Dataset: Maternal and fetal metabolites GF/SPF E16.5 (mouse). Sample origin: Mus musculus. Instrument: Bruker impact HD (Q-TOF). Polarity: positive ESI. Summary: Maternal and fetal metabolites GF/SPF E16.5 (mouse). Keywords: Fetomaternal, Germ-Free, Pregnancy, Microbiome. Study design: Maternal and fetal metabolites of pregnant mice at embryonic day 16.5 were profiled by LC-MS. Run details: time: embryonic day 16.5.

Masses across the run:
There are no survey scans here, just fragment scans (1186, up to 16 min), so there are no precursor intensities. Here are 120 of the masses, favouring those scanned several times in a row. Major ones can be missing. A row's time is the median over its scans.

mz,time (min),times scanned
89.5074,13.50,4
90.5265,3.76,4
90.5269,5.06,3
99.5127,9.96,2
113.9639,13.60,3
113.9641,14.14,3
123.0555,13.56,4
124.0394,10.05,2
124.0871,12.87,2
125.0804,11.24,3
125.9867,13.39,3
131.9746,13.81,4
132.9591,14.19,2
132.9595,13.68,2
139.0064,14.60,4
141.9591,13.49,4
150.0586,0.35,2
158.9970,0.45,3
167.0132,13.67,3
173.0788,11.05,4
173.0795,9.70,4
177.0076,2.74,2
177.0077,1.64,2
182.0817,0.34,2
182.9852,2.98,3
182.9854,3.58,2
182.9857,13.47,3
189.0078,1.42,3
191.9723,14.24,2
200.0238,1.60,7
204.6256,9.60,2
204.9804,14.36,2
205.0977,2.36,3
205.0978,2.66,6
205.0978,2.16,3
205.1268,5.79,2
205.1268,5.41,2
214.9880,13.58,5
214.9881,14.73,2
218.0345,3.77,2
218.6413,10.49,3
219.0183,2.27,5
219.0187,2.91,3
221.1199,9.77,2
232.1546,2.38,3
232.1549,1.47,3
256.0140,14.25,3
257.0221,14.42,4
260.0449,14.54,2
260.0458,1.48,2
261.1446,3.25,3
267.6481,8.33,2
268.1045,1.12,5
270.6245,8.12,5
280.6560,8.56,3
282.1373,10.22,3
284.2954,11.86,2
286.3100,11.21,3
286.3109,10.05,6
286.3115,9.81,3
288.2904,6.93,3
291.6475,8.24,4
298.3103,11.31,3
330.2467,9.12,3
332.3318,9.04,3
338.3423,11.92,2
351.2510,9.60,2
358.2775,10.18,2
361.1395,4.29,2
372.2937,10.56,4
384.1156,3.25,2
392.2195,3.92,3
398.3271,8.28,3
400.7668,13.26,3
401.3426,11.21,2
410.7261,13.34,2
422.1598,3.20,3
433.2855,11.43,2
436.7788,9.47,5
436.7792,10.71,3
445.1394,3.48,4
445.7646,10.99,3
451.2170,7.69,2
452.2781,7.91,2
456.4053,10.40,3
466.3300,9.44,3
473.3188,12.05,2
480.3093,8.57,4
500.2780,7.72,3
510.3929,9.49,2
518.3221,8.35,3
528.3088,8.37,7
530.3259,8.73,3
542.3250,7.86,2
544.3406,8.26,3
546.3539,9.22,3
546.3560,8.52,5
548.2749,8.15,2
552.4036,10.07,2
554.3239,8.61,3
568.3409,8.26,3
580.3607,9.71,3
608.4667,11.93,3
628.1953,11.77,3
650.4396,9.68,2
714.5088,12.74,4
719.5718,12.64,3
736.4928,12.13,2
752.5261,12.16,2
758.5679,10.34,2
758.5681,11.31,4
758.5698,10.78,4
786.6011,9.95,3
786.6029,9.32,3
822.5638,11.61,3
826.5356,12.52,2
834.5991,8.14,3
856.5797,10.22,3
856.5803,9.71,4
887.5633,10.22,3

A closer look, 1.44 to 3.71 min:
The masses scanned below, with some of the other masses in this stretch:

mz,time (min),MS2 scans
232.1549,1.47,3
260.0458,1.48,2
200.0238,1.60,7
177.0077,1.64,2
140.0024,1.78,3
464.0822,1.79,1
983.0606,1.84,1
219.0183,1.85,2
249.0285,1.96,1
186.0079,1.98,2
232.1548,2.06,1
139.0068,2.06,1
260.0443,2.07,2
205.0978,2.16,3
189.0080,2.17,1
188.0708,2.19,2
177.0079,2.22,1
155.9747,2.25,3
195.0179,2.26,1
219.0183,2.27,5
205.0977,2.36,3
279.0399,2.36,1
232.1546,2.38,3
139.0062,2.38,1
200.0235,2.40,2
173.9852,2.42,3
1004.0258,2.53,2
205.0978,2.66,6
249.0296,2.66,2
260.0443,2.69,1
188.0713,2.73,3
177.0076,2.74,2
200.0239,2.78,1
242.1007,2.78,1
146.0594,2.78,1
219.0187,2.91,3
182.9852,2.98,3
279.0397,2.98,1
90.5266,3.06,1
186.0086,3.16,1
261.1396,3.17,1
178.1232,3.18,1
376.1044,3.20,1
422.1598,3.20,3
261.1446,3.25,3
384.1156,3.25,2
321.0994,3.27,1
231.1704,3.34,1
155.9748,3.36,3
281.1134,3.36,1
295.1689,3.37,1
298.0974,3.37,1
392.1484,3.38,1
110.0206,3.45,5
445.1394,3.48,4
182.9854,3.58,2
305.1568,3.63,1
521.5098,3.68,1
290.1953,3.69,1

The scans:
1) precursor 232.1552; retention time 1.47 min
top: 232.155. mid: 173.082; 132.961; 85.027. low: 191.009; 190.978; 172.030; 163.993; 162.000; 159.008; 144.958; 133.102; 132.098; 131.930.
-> Ion formula probably C11H22NO4+. A better scan would help confirm this.

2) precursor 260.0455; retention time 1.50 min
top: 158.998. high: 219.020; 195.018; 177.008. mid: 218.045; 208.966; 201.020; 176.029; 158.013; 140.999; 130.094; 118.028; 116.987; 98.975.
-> Reads as calcium adduct ion (CaC8H14NO6+). A better scan would help confirm this. (p = 0.93)

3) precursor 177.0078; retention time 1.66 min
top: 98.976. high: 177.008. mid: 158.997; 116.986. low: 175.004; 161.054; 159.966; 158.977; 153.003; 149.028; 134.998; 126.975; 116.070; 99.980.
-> Likely inorganic or metal-containing ion. (p = 0.80)

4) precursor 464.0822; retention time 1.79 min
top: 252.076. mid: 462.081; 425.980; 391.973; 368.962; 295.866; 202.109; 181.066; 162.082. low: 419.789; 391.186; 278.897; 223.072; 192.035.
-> Likely N(6)-(1,2-dicarboxyethyl)-AMP, O=C(O)CC(Nc1ncnc2c1ncn2C1OC(COP(=O)(O)O)C(O)C1O)C(=O)O (C14H18N5O11P, [M+H]+). (p = 0.79).
Candidates for C14H18N5O11P [M+H]+, with the chance of each:
N(6)-(1,2-dicarboxyethyl)-AMP, O=C(O)CC(Nc1ncnc2c1ncn2C1OC(COP(=O)(O)O)C(O)C1O)C(=O)O: 0.79
something else: 0.21
Assigned peaks:
223.072 C10H11N2O4+
252.076 C7H15N3O5P+

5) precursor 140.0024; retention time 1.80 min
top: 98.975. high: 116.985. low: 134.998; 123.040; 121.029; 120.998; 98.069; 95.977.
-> Likely inorganic or metal-containing ion. (p = 0.80)

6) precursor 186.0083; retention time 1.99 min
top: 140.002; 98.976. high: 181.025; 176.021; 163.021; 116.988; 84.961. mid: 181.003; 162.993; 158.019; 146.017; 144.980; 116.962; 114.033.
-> Reads as calcium adduct ion (CaC6H7N2ONa+). (p = 0.91)

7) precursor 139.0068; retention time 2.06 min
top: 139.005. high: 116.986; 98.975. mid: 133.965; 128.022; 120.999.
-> Likely inorganic or metal-containing ion. A better scan would help confirm this. (p = 0.74)

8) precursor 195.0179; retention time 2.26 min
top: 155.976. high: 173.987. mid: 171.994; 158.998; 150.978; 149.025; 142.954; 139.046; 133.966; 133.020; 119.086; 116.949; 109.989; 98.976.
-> Likely inorganic or metal-containing ion. A better scan would help confirm this. (p = 0.76)

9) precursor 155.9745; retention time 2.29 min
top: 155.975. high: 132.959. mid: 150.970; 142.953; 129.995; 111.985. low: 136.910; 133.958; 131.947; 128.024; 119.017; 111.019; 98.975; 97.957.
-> Likely inorganic or metal-containing ion. (p = 0.80)

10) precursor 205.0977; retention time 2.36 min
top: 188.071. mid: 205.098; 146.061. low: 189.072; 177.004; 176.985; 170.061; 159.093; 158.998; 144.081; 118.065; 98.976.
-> [M+H]+, C11H12N2O2, C(=O)(O)C(N)Cc1c[nH]c2ccccc12, Tryptophan [level 2] The spectrum does not separate it from O=C(O)CNCc1c[nH]c2ccccc12. (Organoheterocyclic compounds / Indoles and derivatives).
Assigned peaks:
118.065 C8H8N+ (C3H5NO2 lost)
144.081 C10H10N+ (CH3NO2 lost)
146.061 C9H8NO+ (C2H5NO lost)
170.061 C11H8NO+ (H2O + NH3 lost)
188.071 C11H10NO2+ (NH3 lost)
205.098 C11H13N2O2+ precursor

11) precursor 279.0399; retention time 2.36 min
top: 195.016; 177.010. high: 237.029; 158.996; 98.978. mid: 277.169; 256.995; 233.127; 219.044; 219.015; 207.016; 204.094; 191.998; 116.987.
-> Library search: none. No formula scored well. Losses from the precursor: C2H2O to 237.029, C6H10O5 to 116.987.

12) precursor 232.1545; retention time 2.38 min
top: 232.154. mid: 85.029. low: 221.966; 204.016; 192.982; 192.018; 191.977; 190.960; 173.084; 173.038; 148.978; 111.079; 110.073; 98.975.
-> The ion is C11H22NO4+. (p = 0.99).
Assigned peaks:
85.029 C4H5O2+ (C7H17NO2 lost)
232.154 C11H22NO4+ precursor

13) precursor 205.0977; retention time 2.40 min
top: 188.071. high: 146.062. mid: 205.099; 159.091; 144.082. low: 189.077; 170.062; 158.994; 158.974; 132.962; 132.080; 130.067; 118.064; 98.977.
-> Level 2: Tryptophan | C11H12N2O2 | [M+H]+ | NC(Cc1c[nH]c2ccccc12)C(=O)O Ambiguous: O=C(O)CNCc1c[nH]c2ccccc12 fits too.
Assigned peaks:
132.080 C9H10N+ (C2H3NO2 lost)
144.082 C10H10N+ (CH3NO2 lost)
146.062 C9H8NO+ (C2H5NO lost)
159.091 C10H11N2+ (CH2O2 lost)
188.071 C11H10NO2+ (NH3 lost)
205.099 C11H13N2O2+ precursor

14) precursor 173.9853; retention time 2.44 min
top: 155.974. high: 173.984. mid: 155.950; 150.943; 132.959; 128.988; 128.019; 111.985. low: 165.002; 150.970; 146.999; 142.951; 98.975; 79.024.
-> Likely inorganic or metal-containing ion. (p = 0.65)

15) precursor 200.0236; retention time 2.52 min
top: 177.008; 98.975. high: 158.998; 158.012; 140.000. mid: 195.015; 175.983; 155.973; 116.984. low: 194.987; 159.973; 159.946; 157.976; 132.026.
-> Reads as calcium adduct ion (CaC6H10NO4+). (p = 0.97)

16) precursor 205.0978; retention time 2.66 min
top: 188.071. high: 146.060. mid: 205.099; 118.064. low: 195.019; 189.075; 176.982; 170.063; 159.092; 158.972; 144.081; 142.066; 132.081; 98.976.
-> C11H12N2O2, seen as [M+H]+. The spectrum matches Tryptophan, NC(Cc1c[nH]c2ccccc12)C(=O)O (MSI level 2). The spectrum does not separate it from O=C(O)CNCc1c[nH]c2ccccc12.
Assigned peaks:
132.081 C9H10N+ (C2H3NO2 lost)
142.066 C10H8N+ (CH5NO2 lost)
144.081 C10H10N+ (CH3NO2 lost)
146.060 C9H8NO+ (C2H5NO lost)
159.092 C10H11N2+ (CH2O2 lost)
188.071 C11H10NO2+ (NH3 lost)
205.099 C11H13N2O2+ precursor

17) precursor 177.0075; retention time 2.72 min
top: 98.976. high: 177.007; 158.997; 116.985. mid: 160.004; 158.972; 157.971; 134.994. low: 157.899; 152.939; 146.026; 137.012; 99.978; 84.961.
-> Likely inorganic or metal-containing ion. (p = 0.80)

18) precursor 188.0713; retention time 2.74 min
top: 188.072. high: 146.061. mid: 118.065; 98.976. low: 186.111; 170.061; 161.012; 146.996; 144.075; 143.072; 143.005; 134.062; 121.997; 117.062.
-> Comes out with scan 16, and together they fit one molecule, C11H12N2O2, as [M+H]+ there and [M+H-NH3]+ here. So this ion is probably C11H10NO2+.
Assigned peaks:
118.065 C8H8N+ (C3H2O2 lost)
146.061 C9H8NO+ (C2H2O lost)
170.061 C11H8NO+ (H2O lost)
188.072 C11H10NO2+ precursor

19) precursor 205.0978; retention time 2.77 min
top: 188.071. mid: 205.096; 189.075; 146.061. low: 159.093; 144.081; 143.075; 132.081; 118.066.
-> Tryptophan, C11H12N2O2, [M+H]+, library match (level 2). SMILES O=C(O)C(N)Cc1c[nH]c2ccccc12 Ambiguous: O=C(O)CNCc1c[nH]c2ccccc12 fits too. (Indoles and derivatives).
Assigned peaks:
118.066 C8H8N+ (C3H5NO2 lost)
132.081 C9H10N+ (C2H3NO2 lost)
144.081 C10H10N+ (CH3NO2 lost)
146.061 C9H8NO+ (C2H5NO lost)
159.093 C10H11N2+ (CH2O2 lost)
188.071 C11H10NO2+ (NH3 lost)
205.096 C11H13N2O2+ precursor

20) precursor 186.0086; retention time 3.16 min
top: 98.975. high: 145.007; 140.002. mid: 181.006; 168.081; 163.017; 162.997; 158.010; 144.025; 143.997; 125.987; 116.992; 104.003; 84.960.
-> Reads as calcium adduct ion (CaC6H7N2ONa+). A better scan would help confirm this. (p = 0.76)

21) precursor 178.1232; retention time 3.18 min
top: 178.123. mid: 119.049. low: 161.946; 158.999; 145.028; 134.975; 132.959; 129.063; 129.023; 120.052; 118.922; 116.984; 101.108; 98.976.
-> Ion formula probably C11H16NO+.

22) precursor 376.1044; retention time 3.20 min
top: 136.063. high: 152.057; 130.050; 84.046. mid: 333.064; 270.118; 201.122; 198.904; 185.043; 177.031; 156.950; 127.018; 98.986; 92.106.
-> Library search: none. No formula scored well.

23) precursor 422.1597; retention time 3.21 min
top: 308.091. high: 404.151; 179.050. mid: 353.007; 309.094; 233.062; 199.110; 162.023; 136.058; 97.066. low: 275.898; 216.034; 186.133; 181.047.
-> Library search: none. No formula scored well. Losses from the precursor: H2O to 404.151.

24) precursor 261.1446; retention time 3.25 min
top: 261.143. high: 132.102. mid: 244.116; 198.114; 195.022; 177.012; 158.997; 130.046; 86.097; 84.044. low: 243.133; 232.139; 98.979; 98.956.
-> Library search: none. No formula scored well. Losses from the precursor: C5H7NO3 to 132.102.

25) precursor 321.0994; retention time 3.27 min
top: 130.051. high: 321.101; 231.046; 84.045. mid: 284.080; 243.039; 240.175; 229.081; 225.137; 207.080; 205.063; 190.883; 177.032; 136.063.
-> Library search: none. No formula scored well.

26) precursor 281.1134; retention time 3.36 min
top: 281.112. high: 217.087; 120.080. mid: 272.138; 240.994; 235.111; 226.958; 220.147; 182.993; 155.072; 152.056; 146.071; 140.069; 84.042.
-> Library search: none. No formula scored well.

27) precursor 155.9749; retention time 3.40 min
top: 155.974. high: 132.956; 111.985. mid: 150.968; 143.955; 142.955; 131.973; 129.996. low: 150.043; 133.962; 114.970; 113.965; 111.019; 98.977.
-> Likely inorganic or metal-containing ion. (p = 0.80)

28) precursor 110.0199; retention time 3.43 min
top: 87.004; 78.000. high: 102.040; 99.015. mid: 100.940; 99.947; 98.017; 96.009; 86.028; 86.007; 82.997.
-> Likely inorganic or metal-containing ion. A better scan would help confirm this. (p = 0.90)

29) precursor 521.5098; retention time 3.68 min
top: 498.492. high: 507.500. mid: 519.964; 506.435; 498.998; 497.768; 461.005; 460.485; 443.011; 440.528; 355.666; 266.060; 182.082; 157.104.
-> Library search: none. No formula scored well.

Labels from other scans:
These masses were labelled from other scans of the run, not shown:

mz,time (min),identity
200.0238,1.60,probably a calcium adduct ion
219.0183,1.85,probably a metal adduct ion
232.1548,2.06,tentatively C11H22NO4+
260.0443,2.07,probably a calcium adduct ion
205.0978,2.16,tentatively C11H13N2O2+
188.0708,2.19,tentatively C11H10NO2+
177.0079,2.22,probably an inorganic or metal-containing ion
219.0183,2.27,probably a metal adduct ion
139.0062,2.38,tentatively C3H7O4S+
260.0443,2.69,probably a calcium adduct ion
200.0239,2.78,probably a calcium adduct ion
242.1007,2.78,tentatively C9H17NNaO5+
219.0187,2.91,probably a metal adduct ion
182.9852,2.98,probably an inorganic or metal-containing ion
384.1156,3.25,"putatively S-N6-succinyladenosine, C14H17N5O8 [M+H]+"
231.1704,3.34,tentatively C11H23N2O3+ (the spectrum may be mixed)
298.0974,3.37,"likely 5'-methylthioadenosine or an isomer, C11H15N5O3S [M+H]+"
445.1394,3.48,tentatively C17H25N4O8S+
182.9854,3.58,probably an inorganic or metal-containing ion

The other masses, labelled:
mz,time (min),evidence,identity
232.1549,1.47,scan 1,tentatively C11H22NO4+
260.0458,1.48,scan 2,probably a calcium adduct ion
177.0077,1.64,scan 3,probably an inorganic or metal-containing ion
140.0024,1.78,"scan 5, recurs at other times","probably an inorganic or metal-containing ion (perhaps background, or a peak's tail)"
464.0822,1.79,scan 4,"likely N(6)-(1,2-dicarboxyethyl)-AMP, C14H18N5O11P [M+H]+"
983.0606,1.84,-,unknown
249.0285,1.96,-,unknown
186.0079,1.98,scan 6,probably a calcium adduct ion
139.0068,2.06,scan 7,probably an inorganic or metal-containing ion
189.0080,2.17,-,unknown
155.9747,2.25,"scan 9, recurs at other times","probably an inorganic or metal-containing ion (perhaps background, or a peak's tail)"
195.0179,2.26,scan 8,probably an inorganic or metal-containing ion
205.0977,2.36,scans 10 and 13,"putatively Tryptophan or an isomer, C11H12N2O2 [M+H]+"
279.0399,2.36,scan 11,unknown
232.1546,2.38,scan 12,C11H22NO4+
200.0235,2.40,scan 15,probably a calcium adduct ion
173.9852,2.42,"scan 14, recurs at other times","probably an inorganic or metal-containing ion (perhaps background, or a peak's tail)"
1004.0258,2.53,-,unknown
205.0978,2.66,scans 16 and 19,"putatively Tryptophan or an isomer, C11H12N2O2 [M+H]+"
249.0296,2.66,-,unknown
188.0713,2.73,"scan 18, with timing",probably [M+H-NH3]+ of the molecule that gives 205.0978 (putatively Tryptophan or an isomer)
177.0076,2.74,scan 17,probably an inorganic or metal-containing ion
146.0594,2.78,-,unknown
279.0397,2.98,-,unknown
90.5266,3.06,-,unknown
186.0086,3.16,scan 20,probably a calcium adduct ion
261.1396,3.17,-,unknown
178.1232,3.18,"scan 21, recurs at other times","tentatively C11H16NO+ (perhaps background, or a peak's tail)"
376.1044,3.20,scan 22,unknown
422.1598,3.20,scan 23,unknown
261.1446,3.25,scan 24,unknown
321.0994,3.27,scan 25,unknown
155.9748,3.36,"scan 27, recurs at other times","probably an inorganic or metal-containing ion (perhaps background, or a peak's tail)"
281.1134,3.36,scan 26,unknown
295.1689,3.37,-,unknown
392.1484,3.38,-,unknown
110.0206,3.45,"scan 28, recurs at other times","probably an inorganic or metal-containing ion (perhaps background, or a peak's tail)"
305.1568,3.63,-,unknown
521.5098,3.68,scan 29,unknown
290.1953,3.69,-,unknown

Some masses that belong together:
- At 2.66 min, 2 masses probably come from one molecule, putatively Tryptophan or an isomer (C11H12N2O2): 205.0978 [M+H]+ and 188.0713 [M+H-NH3]+.